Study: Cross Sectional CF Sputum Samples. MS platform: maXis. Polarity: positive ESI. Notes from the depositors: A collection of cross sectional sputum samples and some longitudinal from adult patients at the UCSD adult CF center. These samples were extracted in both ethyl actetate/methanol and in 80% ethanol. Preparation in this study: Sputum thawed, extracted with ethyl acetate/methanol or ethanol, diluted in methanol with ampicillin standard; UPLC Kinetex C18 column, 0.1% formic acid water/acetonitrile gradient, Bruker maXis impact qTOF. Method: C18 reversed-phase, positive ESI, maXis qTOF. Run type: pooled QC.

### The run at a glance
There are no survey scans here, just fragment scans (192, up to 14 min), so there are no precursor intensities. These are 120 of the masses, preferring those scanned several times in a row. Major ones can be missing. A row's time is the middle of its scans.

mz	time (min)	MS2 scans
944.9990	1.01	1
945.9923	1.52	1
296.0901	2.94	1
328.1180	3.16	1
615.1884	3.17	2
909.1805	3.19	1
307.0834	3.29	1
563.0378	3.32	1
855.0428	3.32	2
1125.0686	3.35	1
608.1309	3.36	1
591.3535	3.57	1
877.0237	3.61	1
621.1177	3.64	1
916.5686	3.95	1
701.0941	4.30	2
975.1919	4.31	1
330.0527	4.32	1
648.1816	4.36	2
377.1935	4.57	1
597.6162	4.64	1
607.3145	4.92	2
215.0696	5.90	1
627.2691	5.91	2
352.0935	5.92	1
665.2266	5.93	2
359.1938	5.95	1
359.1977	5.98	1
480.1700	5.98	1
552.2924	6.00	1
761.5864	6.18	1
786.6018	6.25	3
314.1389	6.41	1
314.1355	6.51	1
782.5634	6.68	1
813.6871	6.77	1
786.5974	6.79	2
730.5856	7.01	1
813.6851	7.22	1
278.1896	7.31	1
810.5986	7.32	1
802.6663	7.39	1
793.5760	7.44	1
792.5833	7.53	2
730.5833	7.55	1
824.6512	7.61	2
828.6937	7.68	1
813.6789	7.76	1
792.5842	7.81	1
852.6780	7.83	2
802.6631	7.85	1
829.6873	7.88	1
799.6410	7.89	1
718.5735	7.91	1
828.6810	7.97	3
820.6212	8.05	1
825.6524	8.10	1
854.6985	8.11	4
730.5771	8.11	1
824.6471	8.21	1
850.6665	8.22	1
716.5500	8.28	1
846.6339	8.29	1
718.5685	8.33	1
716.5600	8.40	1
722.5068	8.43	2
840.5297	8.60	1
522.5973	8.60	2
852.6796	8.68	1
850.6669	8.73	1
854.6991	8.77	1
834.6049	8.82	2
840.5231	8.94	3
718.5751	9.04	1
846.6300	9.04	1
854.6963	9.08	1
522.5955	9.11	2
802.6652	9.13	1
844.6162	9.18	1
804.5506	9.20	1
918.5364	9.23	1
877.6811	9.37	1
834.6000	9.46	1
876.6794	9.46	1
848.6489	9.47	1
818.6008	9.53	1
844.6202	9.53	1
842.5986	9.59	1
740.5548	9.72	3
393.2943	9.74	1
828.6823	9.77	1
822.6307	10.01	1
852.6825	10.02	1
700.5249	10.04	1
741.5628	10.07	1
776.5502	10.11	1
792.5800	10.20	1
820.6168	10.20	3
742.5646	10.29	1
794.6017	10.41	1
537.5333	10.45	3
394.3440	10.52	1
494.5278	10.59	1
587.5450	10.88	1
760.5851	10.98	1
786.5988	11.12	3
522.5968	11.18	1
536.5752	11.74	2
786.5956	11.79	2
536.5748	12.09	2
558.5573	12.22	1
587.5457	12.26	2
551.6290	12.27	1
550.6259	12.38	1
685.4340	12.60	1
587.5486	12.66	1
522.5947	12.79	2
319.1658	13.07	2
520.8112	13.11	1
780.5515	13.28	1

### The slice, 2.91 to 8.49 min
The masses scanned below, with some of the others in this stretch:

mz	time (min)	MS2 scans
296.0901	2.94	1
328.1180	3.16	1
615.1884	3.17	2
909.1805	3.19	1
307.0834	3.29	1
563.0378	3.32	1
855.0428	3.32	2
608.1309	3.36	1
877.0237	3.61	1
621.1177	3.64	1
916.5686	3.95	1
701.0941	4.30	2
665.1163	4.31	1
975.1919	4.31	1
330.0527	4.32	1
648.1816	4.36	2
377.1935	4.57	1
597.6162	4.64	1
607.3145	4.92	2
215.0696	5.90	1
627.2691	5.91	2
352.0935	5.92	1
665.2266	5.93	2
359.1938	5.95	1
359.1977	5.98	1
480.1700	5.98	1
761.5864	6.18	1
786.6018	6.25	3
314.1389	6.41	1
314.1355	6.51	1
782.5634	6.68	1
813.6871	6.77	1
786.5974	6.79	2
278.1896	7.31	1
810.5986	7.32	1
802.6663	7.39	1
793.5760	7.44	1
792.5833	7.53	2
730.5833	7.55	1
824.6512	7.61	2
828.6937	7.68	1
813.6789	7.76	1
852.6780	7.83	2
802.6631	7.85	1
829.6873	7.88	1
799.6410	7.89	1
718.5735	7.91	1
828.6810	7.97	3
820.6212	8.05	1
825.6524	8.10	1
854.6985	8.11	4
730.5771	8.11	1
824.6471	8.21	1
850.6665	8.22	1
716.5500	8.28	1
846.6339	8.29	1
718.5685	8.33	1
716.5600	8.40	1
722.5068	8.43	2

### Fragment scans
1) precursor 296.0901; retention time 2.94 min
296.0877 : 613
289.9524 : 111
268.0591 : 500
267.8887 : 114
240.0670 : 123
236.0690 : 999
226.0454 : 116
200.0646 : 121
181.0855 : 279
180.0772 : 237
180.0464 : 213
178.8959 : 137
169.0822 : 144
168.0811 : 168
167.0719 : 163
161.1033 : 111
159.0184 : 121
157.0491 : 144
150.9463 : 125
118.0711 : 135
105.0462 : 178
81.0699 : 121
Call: Losses from the precursor: C2H4 to 268.0591, C2H4O2 to 236.0690.

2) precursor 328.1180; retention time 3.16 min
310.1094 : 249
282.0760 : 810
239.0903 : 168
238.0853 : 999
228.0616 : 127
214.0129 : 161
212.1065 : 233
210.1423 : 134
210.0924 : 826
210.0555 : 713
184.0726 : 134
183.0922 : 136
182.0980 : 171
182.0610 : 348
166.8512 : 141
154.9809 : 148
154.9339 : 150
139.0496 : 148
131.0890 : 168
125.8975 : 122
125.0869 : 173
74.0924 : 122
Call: C18H18NO5+; most likely C18H17NO5 as [M+H]+. No structure assigned. (p = 0.85).
Peak assignments:
310.1094 C18H16NO4+
282.0760 C16H12NO4+
238.0853 C15H12NO2+
212.1065 C14H14NO+
210.0924 C14H12NO+
210.0555 C13H8NO2+
182.0610 C12H8NO+

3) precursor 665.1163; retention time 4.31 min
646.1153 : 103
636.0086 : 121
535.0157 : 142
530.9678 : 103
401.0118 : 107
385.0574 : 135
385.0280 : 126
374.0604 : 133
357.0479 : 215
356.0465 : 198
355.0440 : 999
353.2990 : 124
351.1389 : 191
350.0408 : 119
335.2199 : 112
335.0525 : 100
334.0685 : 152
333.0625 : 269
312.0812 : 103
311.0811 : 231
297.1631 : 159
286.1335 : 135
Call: Candidate ion formulas, none certain: C29H29O16S+ 0.23.

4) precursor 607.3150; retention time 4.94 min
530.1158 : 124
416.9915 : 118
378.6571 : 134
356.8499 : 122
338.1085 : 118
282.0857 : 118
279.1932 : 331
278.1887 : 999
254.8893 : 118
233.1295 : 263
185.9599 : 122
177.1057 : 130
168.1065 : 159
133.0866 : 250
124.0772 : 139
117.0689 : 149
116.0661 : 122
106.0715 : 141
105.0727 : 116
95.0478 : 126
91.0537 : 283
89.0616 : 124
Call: Unassigned.

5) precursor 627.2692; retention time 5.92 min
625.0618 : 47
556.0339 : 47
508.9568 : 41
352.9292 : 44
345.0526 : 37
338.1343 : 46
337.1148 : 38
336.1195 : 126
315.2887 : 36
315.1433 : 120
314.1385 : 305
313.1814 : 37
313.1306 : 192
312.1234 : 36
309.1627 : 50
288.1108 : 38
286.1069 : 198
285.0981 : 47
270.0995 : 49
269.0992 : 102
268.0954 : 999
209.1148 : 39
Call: Ion formula probably C36H39N2O8+. (p = 0.57).
Peak assignments:
336.1195 C17H20O7+•
314.1385 C18H20NO4+
313.1306 C18H19NO4+•
309.1627 C24H21+
286.1069 C16H16NO4+
285.0981 C13H17O7+
268.0954 C16H14NO3+
Structure candidates for C36H38N2O8 [M+H]+, most likely first:
13% CCOC(=O)C(C1=NCCCCC1)=C(O)c1ccccc1C(=O)N1CCCCC=C1C(C(=O)OCC)=C1OC(=O)c2ccccc21
7% CCOC(=O)C(C1=CCCCCN1C(=O)c1ccccc1C(=O)C(C(=O)OCC)C1=NCCCCC1)=C1OC(=O)c2ccccc21
80% other

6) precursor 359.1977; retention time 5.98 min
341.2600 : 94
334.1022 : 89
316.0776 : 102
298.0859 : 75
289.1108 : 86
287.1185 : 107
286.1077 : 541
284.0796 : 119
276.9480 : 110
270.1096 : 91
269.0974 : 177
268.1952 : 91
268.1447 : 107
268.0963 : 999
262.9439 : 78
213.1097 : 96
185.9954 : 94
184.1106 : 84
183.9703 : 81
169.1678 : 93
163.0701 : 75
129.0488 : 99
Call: Ion formula probably C20H27N2O4+. Much of the strong signal is not assigned to this ion.

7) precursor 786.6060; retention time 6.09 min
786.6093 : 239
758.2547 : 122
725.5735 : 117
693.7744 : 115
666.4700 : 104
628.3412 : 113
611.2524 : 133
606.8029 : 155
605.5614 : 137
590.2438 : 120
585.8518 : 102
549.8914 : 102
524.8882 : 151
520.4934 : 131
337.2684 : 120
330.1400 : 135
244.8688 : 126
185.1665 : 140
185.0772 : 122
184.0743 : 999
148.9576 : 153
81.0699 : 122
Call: Ion formula probably C44H85NO8P+. A better scan would help confirm this.

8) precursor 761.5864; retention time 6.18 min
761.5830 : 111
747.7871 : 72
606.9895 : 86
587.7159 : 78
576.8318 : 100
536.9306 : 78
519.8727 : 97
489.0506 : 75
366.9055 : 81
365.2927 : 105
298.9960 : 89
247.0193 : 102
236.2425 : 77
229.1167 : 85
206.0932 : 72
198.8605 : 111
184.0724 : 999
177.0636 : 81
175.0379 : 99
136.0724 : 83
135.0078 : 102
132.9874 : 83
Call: A weak lead: PC 34:1, C42H82NO8P, [M+H]+. The selected precursor is its M+1 isotope peak. (p = 0.60)

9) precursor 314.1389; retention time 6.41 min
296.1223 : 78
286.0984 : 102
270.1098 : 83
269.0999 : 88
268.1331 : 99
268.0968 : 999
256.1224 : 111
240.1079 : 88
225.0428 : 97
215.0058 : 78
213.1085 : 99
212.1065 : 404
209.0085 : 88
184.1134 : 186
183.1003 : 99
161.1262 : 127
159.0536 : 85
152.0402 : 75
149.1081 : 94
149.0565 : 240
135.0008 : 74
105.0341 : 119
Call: [M+H]+ of C18H19NO4; best candidate, uncertain: Coumarin 314, CCOC(=O)c1cc2cc3c4c(c2oc1=O)CCCN4CCC3. (p = 0.62).
Peak assignments:
268.1331 C17H18NO2+
268.0968 C16H14NO3+
212.1065 C14H14NO+
183.1003 C10H15O3+
105.0341 C7H5O+
Structure candidates for C18H19NO4 [M+H]+, most likely first:
62% Coumarin 314, CCOC(=O)c1cc2cc3c4c(c2oc1=O)CCCN4CCC3
38% other

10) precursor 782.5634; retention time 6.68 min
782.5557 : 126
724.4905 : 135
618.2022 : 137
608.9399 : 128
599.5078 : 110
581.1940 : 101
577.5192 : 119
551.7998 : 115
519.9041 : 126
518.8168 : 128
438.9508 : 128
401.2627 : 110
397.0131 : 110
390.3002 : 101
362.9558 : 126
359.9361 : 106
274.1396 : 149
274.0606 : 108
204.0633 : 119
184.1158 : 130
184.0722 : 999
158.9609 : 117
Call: A weak lead: PC 36:4, C44H80NO8P, [M+H]+. A better scan would help confirm this. (p = 0.65).
Peak assignments:
724.4905 C40H71NO8P+
577.5192 C37H69O4+
390.3002 C24H40NO3+
274.1396 C9H25NO6P+
204.0633 C4H15NO6P+

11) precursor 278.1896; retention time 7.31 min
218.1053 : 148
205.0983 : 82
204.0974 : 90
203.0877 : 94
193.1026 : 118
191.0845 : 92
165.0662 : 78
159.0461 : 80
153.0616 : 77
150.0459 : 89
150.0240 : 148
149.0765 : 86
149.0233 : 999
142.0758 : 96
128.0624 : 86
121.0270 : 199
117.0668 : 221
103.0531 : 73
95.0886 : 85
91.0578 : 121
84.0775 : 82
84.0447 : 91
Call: Ion formula probably C20H24N+. Much of the strong signal is not assigned to this ion.

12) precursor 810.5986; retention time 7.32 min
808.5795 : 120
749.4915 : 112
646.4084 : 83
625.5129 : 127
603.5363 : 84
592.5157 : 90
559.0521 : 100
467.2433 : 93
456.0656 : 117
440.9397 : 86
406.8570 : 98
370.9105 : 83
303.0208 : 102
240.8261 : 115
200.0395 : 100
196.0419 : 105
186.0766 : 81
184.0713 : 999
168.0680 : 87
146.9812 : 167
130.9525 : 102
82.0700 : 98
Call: Composition C46H85NO8P+; not identified further. A better scan would help confirm this.

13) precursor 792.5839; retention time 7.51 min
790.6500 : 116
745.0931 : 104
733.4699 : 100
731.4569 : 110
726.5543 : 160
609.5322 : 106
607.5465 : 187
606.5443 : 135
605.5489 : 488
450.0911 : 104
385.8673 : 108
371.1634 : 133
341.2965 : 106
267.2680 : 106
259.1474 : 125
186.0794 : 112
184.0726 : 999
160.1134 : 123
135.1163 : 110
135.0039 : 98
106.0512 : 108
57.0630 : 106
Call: Ion formula probably C46H83NO7P+. A better scan would help confirm this. (p = 0.69).
Peak assignments:
606.5443 C38H72NO4+
605.5489 C39H73O4+
267.2680 C18H35O+
135.1163 C10H15+

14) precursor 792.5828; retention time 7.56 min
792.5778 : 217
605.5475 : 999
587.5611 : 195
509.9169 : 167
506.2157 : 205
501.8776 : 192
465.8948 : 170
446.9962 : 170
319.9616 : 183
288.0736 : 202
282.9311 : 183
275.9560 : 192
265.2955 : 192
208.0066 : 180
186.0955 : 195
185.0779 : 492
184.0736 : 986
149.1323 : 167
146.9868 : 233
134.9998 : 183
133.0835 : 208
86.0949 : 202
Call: Ion formula probably C46H83NO7P+. A better scan would help confirm this.

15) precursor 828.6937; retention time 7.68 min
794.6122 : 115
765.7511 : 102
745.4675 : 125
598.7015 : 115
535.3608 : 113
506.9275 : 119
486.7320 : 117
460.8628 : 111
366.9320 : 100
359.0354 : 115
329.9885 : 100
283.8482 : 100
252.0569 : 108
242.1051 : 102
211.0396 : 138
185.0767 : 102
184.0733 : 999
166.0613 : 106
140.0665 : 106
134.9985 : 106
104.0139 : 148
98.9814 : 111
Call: Ion formula probably C47H95N3O6P+. Another ion of the same compound would help confirm this.

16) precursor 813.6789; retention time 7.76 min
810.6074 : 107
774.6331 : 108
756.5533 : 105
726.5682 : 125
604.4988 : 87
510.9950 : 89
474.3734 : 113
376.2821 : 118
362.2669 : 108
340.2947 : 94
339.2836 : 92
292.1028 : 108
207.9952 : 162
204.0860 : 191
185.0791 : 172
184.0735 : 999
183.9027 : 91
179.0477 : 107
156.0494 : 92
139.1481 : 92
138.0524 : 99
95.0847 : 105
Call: Ion formula probably C47H94N2O6P+. A better scan would help confirm this. (p = 0.68).
Peak assignments:
474.3734 C26H53NO4P+
362.2669 C22H36NO3+
179.0477 C6H12O4P+
139.1481 C10H19+
95.0847 C7H11+

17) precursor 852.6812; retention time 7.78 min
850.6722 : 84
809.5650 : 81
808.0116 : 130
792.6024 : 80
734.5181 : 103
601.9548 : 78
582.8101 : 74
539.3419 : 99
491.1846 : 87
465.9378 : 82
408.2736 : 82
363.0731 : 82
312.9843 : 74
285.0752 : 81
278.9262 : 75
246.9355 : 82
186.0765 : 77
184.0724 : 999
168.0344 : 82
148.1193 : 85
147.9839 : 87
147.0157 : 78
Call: A weak lead: PC O-42:4, C50H94NO7P, [M+H]+. (p = 0.57)

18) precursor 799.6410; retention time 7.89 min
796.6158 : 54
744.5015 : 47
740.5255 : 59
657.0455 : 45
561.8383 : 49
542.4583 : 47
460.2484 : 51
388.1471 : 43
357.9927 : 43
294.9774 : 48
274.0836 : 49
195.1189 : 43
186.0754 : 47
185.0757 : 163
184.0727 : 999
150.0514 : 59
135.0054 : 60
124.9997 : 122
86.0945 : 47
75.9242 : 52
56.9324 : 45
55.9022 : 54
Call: A weak lead: PC O-38:3, C46H88NO7P, [M+H]+. The selected precursor is its M+1 isotope peak. (p = 0.63)

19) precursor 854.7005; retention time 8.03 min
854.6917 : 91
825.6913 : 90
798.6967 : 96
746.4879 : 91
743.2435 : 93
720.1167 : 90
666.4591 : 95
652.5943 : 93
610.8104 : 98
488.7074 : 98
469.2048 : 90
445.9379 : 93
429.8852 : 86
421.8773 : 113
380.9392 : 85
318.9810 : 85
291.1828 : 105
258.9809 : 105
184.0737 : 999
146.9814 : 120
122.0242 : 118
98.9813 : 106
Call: C50H97NO7P+; most likely C50H96NO7P as [M+H]+. No structure assigned. A better scan would help confirm this. (p = 0.70).
Peak assignments:
854.6917 C50H97NO7P+ (precursor)
291.1828 C17H25NO3+•
122.0242 C6H4NO2+

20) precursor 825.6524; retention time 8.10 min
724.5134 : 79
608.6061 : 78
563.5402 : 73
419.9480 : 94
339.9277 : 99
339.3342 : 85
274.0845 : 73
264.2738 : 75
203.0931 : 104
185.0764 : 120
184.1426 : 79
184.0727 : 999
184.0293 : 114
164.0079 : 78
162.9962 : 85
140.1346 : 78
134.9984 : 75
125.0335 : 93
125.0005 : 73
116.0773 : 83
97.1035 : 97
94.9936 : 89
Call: A weak lead: PC O-40:4, C48H90NO7P, [M+H]+. The selected precursor is its M+1 isotope peak. (p = 0.62)

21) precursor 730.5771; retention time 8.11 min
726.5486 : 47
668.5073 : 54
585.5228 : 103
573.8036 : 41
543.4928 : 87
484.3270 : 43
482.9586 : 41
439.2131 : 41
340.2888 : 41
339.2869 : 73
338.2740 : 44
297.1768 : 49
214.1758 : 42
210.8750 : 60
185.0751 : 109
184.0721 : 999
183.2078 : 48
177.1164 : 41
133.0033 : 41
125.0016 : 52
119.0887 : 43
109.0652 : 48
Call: Ion formula probably C41H81NO7P+. (p = 0.57).
Peak assignments:
585.5228 C39H69O3+
543.4928 C33H68O3P+
339.2869 C21H39O3+
109.0652 C7H9O+

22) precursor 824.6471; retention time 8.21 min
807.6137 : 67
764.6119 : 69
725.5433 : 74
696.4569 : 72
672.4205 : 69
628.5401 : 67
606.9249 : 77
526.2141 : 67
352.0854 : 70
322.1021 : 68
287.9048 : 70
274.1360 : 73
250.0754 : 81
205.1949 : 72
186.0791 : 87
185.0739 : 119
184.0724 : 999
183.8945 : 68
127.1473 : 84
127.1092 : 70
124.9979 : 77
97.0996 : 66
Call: Level 3: PC O-40:4 | C48H90NO7P | [M+H]+. Sum composition; the individual chains are not resolved.
Peak assignments:
725.5433 C42H78O7P+
628.5401 C37H75NO4P+
205.1949 C15H25+
127.1473 C9H19+

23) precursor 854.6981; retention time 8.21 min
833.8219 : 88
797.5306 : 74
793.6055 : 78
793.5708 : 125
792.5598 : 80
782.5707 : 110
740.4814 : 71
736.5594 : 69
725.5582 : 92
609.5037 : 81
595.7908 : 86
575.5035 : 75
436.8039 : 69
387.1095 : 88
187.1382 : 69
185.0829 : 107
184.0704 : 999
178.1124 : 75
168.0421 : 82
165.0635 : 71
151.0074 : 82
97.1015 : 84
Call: Ion formula probably C50H97NO7P+.

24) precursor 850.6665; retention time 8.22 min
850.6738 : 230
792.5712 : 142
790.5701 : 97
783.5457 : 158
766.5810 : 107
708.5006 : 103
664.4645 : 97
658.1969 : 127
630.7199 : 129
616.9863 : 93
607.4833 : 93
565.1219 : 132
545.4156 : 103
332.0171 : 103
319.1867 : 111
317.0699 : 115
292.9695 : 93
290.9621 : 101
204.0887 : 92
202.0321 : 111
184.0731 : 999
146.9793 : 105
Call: Ion formula probably C48H94NNaO7P+. Another ion of the same compound would help confirm this.

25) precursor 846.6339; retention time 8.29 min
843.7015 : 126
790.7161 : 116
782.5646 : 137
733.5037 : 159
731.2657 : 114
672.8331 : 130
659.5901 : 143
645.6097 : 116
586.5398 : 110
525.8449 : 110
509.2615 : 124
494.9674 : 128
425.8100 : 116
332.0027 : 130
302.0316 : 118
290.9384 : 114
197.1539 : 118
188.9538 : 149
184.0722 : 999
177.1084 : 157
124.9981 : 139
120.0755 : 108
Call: Comes out with scan 22, and the two masses fit one molecule, C48H90NO7P, as [M+H]+ there and [M+Na]+ here. That would make the ion C48H90NNaO7P+.

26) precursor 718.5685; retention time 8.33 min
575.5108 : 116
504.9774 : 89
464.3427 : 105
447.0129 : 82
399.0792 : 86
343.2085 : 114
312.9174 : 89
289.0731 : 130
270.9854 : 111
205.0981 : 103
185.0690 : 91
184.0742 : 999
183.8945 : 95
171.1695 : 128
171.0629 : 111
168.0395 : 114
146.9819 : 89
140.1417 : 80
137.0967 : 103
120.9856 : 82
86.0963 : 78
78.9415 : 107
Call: C40H81NO7P+; most likely C40H80NO7P as [M+H]+. No structure assigned. (p = 0.80). Likely class: Glycerophospholipids. A better scan would help confirm this.
Peak assignments:
205.0981 C9H18O3P+
137.0967 C9H13O+
86.0963 C5H12N+

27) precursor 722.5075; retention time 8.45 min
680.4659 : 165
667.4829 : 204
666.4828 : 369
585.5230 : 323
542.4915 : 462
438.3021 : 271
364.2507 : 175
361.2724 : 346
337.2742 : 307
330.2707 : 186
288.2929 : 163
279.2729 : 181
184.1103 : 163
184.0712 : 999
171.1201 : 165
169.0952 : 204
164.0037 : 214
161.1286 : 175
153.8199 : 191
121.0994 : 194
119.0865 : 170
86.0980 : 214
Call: Ion formula probably C39H74NNaO7P+. The call may need more than this one scan. (p = 0.69).
Peak assignments:
680.4659 C36H68NNaO7P+
585.5230 C37H70NaO3+
337.2742 C21H37O3+
119.0865 C9H11+

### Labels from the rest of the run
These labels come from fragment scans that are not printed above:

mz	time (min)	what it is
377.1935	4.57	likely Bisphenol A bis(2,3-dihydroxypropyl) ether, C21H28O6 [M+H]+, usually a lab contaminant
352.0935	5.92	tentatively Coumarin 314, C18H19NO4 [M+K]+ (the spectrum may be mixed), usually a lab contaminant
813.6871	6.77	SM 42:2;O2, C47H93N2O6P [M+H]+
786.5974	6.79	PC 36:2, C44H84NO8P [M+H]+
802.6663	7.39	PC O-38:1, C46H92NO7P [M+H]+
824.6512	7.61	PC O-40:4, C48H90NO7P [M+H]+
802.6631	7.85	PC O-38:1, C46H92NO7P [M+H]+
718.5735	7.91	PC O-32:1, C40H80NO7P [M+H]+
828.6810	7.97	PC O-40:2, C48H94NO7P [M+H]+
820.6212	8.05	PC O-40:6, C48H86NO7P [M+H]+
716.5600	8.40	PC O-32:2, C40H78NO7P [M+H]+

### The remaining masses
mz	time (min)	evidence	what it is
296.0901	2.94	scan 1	unknown
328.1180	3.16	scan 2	probably C18H17NO5 [M+H]+
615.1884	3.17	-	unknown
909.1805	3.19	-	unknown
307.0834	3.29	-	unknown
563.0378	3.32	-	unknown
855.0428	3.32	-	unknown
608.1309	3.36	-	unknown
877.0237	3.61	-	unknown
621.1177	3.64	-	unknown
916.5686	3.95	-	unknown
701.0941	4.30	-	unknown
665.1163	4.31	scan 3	unknown
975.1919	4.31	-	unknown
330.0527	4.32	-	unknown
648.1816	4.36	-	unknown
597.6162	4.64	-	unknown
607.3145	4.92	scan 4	unknown
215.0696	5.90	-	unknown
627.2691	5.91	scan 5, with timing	probably [2M+H]+ of the molecule that gives 352.0935 (tentatively Coumarin 314), usually a lab contaminant
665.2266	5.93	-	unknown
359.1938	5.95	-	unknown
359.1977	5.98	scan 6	tentatively C20H27N2O4+ (the spectrum may be mixed)
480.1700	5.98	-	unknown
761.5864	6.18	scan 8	perhaps an isotope peak of C42H83NO8P+
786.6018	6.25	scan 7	tentatively C44H85NO8P+
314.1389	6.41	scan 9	tentatively Coumarin 314, C18H19NO4 [M+H]+, usually a lab contaminant
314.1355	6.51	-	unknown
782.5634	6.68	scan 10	tentatively PC 36:4, C44H80NO8P [M+H]+
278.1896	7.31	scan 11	tentatively C20H24N+ (the spectrum may be mixed)
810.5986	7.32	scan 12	probably C46H85NO8P+
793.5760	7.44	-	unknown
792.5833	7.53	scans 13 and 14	tentatively C46H83NO7P+
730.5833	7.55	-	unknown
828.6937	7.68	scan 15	tentatively C47H95N3O6P+
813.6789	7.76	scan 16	tentatively C47H94N2O6P+
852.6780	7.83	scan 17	tentatively PC O-42:4, C50H94NO7P [M+H]+
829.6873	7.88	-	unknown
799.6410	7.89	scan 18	perhaps an isotope peak of C46H89NO7P+
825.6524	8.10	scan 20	perhaps an isotope peak of C48H91NO7P+
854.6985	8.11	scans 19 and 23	probably C50H96NO7P [M+H]+
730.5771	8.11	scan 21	tentatively C41H81NO7P+
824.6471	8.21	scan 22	PC O-40:4, C48H90NO7P [M+H]+
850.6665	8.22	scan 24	tentatively C48H94NNaO7P+
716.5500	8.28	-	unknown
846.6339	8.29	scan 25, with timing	probably [M+Na]+ of the molecule that gives 824.6471 (PC O-40:4)
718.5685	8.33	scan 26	probably C40H80NO7P [M+H]+
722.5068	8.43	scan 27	tentatively C39H74NNaO7P+

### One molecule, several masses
- At 5.92 min, 2 masses probably come from one molecule, tentatively Coumarin 314 (C18H19NO4), usually a lab contaminant: 352.0935 [M+K]+ and 627.2691 [2M+H]+.
- At 8.21 min, 2 masses probably come from one molecule, PC O-40:4 (C48H90NO7P): 824.6471 [M+H]+ and 846.6339 [M+Na]+.